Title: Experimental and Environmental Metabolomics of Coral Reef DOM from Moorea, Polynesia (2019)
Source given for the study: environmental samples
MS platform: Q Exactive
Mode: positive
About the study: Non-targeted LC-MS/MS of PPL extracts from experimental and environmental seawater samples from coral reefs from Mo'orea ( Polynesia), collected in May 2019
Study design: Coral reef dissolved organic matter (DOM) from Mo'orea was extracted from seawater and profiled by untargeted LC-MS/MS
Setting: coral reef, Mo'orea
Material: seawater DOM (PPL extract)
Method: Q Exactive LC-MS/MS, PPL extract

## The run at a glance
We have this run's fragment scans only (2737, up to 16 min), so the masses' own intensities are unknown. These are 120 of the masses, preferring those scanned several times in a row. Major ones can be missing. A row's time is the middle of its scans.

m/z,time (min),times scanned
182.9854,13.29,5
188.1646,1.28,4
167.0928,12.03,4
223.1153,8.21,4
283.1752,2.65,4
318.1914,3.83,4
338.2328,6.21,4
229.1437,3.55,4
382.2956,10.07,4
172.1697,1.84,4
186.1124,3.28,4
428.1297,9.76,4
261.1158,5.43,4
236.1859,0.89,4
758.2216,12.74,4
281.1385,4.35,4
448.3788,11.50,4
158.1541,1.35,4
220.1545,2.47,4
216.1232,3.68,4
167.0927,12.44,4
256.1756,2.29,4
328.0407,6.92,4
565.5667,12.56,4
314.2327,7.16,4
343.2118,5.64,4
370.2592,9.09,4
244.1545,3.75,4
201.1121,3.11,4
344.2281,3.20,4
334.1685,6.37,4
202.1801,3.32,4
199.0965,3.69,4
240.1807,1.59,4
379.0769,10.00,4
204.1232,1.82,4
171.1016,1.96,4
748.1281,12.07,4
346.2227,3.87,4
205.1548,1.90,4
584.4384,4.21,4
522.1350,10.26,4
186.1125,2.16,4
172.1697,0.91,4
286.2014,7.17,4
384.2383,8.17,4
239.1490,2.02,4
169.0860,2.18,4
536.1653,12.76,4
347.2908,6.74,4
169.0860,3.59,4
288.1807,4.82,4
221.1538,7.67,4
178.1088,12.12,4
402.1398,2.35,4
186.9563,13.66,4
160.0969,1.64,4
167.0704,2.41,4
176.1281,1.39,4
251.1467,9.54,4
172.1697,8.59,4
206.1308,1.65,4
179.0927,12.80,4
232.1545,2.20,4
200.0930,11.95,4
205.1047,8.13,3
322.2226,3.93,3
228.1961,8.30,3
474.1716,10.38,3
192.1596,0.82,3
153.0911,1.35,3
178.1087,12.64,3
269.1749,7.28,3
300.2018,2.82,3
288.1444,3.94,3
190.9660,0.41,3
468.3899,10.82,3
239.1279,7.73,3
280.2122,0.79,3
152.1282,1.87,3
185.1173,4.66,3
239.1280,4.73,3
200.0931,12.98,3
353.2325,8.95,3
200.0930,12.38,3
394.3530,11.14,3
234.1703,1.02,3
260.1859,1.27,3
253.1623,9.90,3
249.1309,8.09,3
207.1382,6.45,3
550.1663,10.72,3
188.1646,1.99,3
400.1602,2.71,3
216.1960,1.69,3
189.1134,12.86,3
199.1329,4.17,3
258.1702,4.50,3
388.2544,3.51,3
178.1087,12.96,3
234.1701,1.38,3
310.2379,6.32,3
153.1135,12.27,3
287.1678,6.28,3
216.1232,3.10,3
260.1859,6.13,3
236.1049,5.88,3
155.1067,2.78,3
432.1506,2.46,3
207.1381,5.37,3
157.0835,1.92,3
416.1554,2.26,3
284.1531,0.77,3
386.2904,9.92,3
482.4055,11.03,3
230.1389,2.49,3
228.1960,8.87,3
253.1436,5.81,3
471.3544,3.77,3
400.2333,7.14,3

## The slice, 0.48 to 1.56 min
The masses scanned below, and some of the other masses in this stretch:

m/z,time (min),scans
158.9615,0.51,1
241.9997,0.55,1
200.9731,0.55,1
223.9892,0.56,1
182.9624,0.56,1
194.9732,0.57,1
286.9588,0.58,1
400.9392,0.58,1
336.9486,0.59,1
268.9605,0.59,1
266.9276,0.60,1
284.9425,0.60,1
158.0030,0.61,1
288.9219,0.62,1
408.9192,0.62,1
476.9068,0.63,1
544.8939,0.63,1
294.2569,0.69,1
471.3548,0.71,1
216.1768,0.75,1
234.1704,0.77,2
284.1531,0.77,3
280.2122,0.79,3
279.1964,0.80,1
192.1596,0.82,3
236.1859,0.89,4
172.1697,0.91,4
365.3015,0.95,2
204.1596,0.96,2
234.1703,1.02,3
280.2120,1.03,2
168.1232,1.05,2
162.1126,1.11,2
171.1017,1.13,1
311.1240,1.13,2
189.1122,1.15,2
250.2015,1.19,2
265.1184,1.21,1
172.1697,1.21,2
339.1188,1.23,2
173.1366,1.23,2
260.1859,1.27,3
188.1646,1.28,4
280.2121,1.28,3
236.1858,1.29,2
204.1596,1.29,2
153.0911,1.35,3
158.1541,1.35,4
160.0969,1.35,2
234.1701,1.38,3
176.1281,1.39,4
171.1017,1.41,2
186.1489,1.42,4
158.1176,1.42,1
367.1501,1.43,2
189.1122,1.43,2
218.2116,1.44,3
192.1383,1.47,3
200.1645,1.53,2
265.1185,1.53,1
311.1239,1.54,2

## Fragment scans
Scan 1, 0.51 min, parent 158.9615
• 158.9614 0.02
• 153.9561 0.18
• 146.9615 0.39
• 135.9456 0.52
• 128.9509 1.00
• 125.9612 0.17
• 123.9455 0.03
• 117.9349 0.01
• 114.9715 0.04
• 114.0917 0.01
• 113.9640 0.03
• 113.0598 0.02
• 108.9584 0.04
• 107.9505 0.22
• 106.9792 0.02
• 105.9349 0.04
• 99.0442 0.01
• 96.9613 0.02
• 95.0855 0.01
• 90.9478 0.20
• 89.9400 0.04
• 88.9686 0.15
Reads as salt cluster ion. Estimated probability 0.80.

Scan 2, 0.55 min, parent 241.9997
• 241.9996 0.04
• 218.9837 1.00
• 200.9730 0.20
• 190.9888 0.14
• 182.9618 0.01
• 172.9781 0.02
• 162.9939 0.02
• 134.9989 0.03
Reads as inorganic or metal-containing ion. Estimated probability 0.80.

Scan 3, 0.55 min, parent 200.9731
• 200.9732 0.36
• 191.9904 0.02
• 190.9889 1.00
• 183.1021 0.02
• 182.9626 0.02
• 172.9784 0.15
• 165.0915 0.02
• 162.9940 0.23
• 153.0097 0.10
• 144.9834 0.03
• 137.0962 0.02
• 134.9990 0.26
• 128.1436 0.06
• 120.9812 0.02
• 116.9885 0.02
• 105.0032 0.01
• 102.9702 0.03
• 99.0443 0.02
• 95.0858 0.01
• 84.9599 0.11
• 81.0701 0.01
Likely calcium adduct ion: CaC8H3NO3+. Estimated probability 0.93.

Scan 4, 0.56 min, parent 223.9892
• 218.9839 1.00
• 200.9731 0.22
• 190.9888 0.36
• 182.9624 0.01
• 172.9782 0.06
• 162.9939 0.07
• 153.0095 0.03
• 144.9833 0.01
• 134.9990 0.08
Reads as metal adduct ion. Estimated probability 0.58.

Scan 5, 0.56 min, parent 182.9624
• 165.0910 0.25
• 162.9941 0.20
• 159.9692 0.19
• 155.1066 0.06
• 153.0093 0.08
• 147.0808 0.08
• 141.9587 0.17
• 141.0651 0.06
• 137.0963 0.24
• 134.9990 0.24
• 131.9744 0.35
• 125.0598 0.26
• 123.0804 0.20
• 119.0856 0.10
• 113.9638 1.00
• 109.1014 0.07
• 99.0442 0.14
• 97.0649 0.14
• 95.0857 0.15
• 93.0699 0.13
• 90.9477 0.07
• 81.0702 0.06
Reads as inorganic or metal-containing ion. A better scan would help confirm this. Estimated probability 0.78.

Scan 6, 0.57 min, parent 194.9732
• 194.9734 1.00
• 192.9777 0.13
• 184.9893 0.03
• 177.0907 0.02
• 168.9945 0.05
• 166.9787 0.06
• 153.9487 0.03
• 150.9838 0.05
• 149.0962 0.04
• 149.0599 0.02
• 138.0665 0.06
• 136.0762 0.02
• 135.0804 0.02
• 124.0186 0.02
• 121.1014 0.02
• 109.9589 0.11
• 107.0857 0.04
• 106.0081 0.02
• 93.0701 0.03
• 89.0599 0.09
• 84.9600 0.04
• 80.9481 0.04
Reads as inorganic or metal-containing ion. A better scan would help confirm this. Estimated probability 0.78.

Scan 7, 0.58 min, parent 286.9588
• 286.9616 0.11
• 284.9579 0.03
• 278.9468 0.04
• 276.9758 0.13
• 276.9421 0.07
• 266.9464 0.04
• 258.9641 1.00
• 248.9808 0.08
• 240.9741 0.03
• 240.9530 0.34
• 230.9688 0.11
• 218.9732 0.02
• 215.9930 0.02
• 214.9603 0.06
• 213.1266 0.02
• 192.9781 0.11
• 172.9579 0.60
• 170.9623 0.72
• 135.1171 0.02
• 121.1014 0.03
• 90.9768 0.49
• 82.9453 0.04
Reads as inorganic or metal-containing ion. Estimated probability 0.80.

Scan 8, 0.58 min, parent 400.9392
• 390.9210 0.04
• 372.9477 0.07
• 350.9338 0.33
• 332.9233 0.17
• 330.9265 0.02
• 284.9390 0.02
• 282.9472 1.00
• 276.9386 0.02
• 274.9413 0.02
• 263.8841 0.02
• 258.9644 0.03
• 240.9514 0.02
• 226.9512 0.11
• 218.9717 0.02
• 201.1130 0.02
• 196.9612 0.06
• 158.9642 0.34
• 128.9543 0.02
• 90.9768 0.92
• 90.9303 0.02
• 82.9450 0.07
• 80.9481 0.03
Reads as inorganic or metal-containing ion. Estimated probability 0.80.

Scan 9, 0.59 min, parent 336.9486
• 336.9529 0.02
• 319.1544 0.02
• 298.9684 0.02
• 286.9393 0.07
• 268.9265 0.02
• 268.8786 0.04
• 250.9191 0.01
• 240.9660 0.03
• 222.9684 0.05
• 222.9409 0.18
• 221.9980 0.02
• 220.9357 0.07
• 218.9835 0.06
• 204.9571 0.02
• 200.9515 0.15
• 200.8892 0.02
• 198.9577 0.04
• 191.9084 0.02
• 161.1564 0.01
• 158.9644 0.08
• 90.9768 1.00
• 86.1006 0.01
Reads as inorganic or metal-containing ion. Estimated probability 0.80.

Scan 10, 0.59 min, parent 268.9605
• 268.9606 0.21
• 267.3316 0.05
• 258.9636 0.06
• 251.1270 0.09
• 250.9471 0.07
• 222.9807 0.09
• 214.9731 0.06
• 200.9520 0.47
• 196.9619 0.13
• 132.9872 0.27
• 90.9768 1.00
Reads as inorganic or metal-containing ion. Estimated probability 0.80.

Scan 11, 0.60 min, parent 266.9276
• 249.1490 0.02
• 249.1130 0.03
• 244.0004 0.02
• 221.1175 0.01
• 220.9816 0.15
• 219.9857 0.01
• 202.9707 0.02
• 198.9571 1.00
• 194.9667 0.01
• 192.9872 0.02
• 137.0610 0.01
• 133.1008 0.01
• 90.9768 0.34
Reads as inorganic or metal-containing ion. Estimated probability 0.80.

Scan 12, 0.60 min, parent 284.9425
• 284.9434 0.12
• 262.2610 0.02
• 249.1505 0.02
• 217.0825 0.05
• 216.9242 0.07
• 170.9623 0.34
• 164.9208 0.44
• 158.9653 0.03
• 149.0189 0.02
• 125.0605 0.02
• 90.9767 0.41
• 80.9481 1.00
Reads as inorganic or metal-containing ion. Estimated probability 0.65.

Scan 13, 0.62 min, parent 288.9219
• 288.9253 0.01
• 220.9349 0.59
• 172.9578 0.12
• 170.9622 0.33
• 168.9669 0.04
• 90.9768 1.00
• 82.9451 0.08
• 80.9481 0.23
Reads as inorganic or metal-containing ion. Estimated probability 0.80.

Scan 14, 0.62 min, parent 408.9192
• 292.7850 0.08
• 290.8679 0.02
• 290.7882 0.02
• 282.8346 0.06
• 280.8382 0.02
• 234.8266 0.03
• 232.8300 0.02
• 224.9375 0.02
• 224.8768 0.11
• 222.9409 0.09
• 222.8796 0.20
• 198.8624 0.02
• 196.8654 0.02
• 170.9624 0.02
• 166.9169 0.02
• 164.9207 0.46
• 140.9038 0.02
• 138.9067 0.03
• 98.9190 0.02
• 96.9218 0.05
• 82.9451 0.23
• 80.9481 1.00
Reads as inorganic or metal-containing ion. Estimated probability 0.80.

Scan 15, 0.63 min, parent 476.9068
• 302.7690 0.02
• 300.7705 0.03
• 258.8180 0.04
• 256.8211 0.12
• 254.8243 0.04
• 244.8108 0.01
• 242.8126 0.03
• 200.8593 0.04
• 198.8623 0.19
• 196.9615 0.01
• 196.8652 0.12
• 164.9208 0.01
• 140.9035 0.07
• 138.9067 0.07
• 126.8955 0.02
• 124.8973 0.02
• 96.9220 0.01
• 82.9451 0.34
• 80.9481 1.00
Reads as inorganic or metal-containing ion. Estimated probability 0.80.

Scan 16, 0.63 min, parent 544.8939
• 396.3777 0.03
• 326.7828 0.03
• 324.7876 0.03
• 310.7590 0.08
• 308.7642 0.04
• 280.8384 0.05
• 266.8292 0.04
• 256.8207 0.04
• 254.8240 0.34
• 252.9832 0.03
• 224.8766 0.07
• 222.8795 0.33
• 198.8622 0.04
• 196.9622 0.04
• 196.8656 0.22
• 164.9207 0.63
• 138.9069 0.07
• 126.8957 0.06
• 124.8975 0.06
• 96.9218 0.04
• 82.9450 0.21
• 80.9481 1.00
Reads as inorganic or metal-containing ion. Estimated probability 0.80.

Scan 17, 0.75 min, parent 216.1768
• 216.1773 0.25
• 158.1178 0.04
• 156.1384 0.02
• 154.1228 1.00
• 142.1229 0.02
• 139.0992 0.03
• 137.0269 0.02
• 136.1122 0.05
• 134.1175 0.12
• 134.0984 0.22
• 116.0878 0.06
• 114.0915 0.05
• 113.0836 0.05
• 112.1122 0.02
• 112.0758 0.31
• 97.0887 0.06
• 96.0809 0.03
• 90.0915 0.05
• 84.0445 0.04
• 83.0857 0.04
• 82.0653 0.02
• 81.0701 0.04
Not annotated.

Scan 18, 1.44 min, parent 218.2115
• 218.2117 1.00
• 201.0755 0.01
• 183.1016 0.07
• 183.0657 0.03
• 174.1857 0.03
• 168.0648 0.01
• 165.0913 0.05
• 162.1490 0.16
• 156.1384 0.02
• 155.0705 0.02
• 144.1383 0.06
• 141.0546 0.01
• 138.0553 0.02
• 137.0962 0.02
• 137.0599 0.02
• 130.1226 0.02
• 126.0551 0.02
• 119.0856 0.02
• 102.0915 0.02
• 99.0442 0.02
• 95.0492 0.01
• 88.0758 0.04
Ion formula C12H28NO2+; adduct and structure open. Estimated probability 0.91.
Peaks:
- 88.0758: C4H10NO+
- 102.0915: C5H12NO+
- 130.1226: C7H16NO+ (C5H12O lost)
- 144.1383: C8H18NO+ (C4H10O lost)
- 156.1384: C9H18NO+
- 162.1490: C8H20NO2+ (C4H8 lost)
- 174.1857: C10H24NO+ (C2H4O lost)
- 218.2117: C12H28NO2+ (precursor)

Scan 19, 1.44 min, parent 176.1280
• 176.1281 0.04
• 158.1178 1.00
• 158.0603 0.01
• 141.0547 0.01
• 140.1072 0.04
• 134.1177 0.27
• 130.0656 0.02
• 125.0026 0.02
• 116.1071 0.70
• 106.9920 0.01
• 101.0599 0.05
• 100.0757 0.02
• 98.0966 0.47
Ion C8H18NO3+, likely [M+H]+ of C8H17NO3; structure open. Estimated probability 0.99.
Chance of each structure for C8H17NO3 [M+H]+:
- 0.12 N,N-bis(2-hydroxypropyl)acetamide, CC(=O)N(CC(C)O)CC(C)O
- 0.88 not listed
Peaks:
- 98.0966: C6H12N+ (C2H6O3 lost)
- 101.0599: C5H9O2+ (C3H9NO lost)
- 116.1071: C6H14NO+ (C2H4O2 lost)
- 134.1177: C6H16NO2+ (C2H2O lost)
- 158.1178: C8H16NO2+ (H2O lost)
- 176.1281: C8H18NO3+ (precursor)

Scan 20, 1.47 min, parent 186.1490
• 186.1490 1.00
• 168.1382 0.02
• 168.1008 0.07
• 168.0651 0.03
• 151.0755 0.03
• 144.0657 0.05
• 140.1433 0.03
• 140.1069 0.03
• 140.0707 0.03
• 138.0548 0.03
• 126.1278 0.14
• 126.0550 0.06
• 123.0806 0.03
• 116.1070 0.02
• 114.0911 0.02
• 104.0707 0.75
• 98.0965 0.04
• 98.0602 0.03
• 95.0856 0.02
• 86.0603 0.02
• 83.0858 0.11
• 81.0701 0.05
Ion formula C10H20NO2+; adduct and structure open. Estimated probability 1.00.
Peaks:
- 81.0701: C6H9+
- 83.0858: C6H11+
- 98.0965: C6H12N+ (C4H8O2 lost)
- 104.0707: C4H10NO2+ (C6H10 lost)
- 126.1278: C8H16N+ (C2H4O2 lost)
- 140.1433: C9H18N+ (CH2O2 lost)
- 186.1490: C10H20NO2+ (precursor)

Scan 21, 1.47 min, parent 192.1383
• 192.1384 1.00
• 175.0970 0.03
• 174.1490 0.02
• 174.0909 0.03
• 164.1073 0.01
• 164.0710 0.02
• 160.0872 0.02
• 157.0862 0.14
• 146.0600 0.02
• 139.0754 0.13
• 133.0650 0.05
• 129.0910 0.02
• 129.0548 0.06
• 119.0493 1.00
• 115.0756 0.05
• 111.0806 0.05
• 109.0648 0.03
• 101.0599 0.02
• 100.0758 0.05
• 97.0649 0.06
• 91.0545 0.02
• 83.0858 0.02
Ion formula C12H18NO+; adduct and structure open. Estimated probability 1.00. Likely class: Benzene and substituted derivatives.
Peaks:
- 97.0649: C6H9O+ (C6H9N lost)
- 100.0758: C5H10NO+ (C7H8 lost)
- 111.0806: C7H11O+ (C5H7N lost)
- 119.0493: C8H7O+ (C4H11N lost)
- 133.0650: C9H9O+ (C3H9N lost)
- 192.1384: C12H18NO+ (precursor)

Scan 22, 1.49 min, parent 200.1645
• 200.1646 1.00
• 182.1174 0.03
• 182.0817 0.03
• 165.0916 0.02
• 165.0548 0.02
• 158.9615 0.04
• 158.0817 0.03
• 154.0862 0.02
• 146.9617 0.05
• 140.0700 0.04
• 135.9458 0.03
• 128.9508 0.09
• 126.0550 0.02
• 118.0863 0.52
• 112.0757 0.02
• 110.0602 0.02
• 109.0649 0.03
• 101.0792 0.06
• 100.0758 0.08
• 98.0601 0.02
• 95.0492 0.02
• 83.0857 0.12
Ion C11H22NO2+, likely [M+H]+ of C11H21NO2; structure open. Estimated probability 0.85.
Peaks:
- 83.0857: C6H11+
- 95.0492: C6H7O+
- 100.0758: C5H10NO+
- 109.0649: C7H9O+
- 110.0602: C6H8NO+
- 118.0863: C5H12NO2+ (C6H10 lost)
- 200.1646: C11H22NO2+ (precursor)

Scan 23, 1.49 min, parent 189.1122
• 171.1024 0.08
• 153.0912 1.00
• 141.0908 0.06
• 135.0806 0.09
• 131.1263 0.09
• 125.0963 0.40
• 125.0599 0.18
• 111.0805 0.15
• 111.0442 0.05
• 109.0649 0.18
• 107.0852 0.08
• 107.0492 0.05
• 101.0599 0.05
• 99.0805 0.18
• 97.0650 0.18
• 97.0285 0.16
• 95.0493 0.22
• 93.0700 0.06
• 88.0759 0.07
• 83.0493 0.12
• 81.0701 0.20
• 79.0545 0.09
Ion C9H17O4+, likely [M+H]+ of C9H16O4; structure open. Estimated probability 0.85.
Peaks:
- 79.0545: C6H7+
- 81.0701: C6H9+
- 83.0493: C5H7O+
- 93.0700: C7H9+
- 95.0493: C6H7O+
- 97.0285: C5H5O2+
- 97.0650: C6H9O+ (C3H8O3 lost)
- 99.0805: C6H11O+ (C3H6O3 lost)
- 101.0599: C5H9O2+ (C4H8O2 lost)
- 107.0492: C7H7O+
- 107.0852: C8H11+
- 109.0649: C7H9O+
- 111.0442: C6H7O2+
- 111.0805: C7H11O+ (C2H6O3 lost)
- 125.0599: C7H9O2+
- 125.0963: C8H13O+ (CH2O2 + H2O lost)
- 135.0806: C9H11O+ (3 H2O lost)
- 141.0908: C8H13O2+ (CH4O2 lost)
- 153.0912: C9H13O2+ (2 H2O lost)
- 171.1024: C9H15O3+ (H2O lost)

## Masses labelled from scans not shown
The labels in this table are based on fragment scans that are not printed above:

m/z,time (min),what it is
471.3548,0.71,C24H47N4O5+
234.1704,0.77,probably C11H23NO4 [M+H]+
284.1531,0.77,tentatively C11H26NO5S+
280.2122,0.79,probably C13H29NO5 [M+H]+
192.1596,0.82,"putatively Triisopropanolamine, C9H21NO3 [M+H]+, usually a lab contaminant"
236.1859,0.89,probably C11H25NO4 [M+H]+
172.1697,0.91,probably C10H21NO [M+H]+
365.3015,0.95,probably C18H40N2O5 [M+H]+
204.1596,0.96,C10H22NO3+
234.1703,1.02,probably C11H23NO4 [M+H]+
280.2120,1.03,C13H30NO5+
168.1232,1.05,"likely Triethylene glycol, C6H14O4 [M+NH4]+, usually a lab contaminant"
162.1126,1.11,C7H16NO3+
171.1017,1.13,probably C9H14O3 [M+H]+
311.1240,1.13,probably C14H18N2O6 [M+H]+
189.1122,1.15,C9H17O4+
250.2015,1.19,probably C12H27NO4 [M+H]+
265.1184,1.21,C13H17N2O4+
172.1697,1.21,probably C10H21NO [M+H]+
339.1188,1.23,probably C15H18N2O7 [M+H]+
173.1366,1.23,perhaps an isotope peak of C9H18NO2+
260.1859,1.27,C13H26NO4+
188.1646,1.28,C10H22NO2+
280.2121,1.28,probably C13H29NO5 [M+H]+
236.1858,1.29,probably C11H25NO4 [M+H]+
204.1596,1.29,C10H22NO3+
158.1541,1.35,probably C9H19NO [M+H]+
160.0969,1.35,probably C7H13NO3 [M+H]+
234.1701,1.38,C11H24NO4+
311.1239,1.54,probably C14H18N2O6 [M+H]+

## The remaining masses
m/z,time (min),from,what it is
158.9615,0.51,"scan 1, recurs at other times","probably a salt cluster ion (perhaps background, or a peak's tail)"
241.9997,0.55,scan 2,probably an inorganic or metal-containing ion
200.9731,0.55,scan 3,probably a calcium adduct ion
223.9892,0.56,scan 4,probably a metal adduct ion
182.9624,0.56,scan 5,probably an inorganic or metal-containing ion
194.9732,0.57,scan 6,probably an inorganic or metal-containing ion
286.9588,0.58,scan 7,probably an inorganic or metal-containing ion
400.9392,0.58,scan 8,probably an inorganic or metal-containing ion
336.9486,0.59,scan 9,probably an inorganic or metal-containing ion
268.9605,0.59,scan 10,probably an inorganic or metal-containing ion
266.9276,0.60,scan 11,probably an inorganic or metal-containing ion
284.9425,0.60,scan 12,probably an inorganic or metal-containing ion
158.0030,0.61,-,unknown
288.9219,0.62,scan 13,probably an inorganic or metal-containing ion
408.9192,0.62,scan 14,probably an inorganic or metal-containing ion
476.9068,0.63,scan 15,probably an inorganic or metal-containing ion
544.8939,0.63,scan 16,probably an inorganic or metal-containing ion
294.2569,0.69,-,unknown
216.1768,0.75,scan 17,unknown
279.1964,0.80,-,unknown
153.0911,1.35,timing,probably [M+H-2H2O]+ of the molecule that gives 189.1122 (C9H16O4)
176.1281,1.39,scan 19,probably C8H17NO3 [M+H]+
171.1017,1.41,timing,probably [M+H-H2O]+ of the molecule that gives 189.1122 (C9H16O4)
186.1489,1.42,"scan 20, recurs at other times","C10H20NO2+ (perhaps background, or a peak's tail)"
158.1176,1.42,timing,probably [M+H-H2O]+ of the molecule that gives 176.1281 (C8H17NO3)
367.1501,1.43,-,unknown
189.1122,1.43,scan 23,probably C9H16O4 [M+H]+
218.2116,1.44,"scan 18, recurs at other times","C12H28NO2+ (perhaps background, or a peak's tail)"
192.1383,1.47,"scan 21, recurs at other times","C12H18NO+ (perhaps background, or a peak's tail)"
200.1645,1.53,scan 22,probably C11H21NO2 [M+H]+
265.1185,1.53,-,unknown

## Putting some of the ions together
- At 1.39 min, 2 masses probably come from one molecule, C8H17NO3: 176.1281 [M+H]+ and 158.1176 [M+H-H2O]+.
- At 1.43 min, 3 masses probably come from one molecule, C9H16O4: 189.1122 [M+H]+, 171.1017 [M+H-H2O]+ and 153.0911 [M+H-2H2O]+.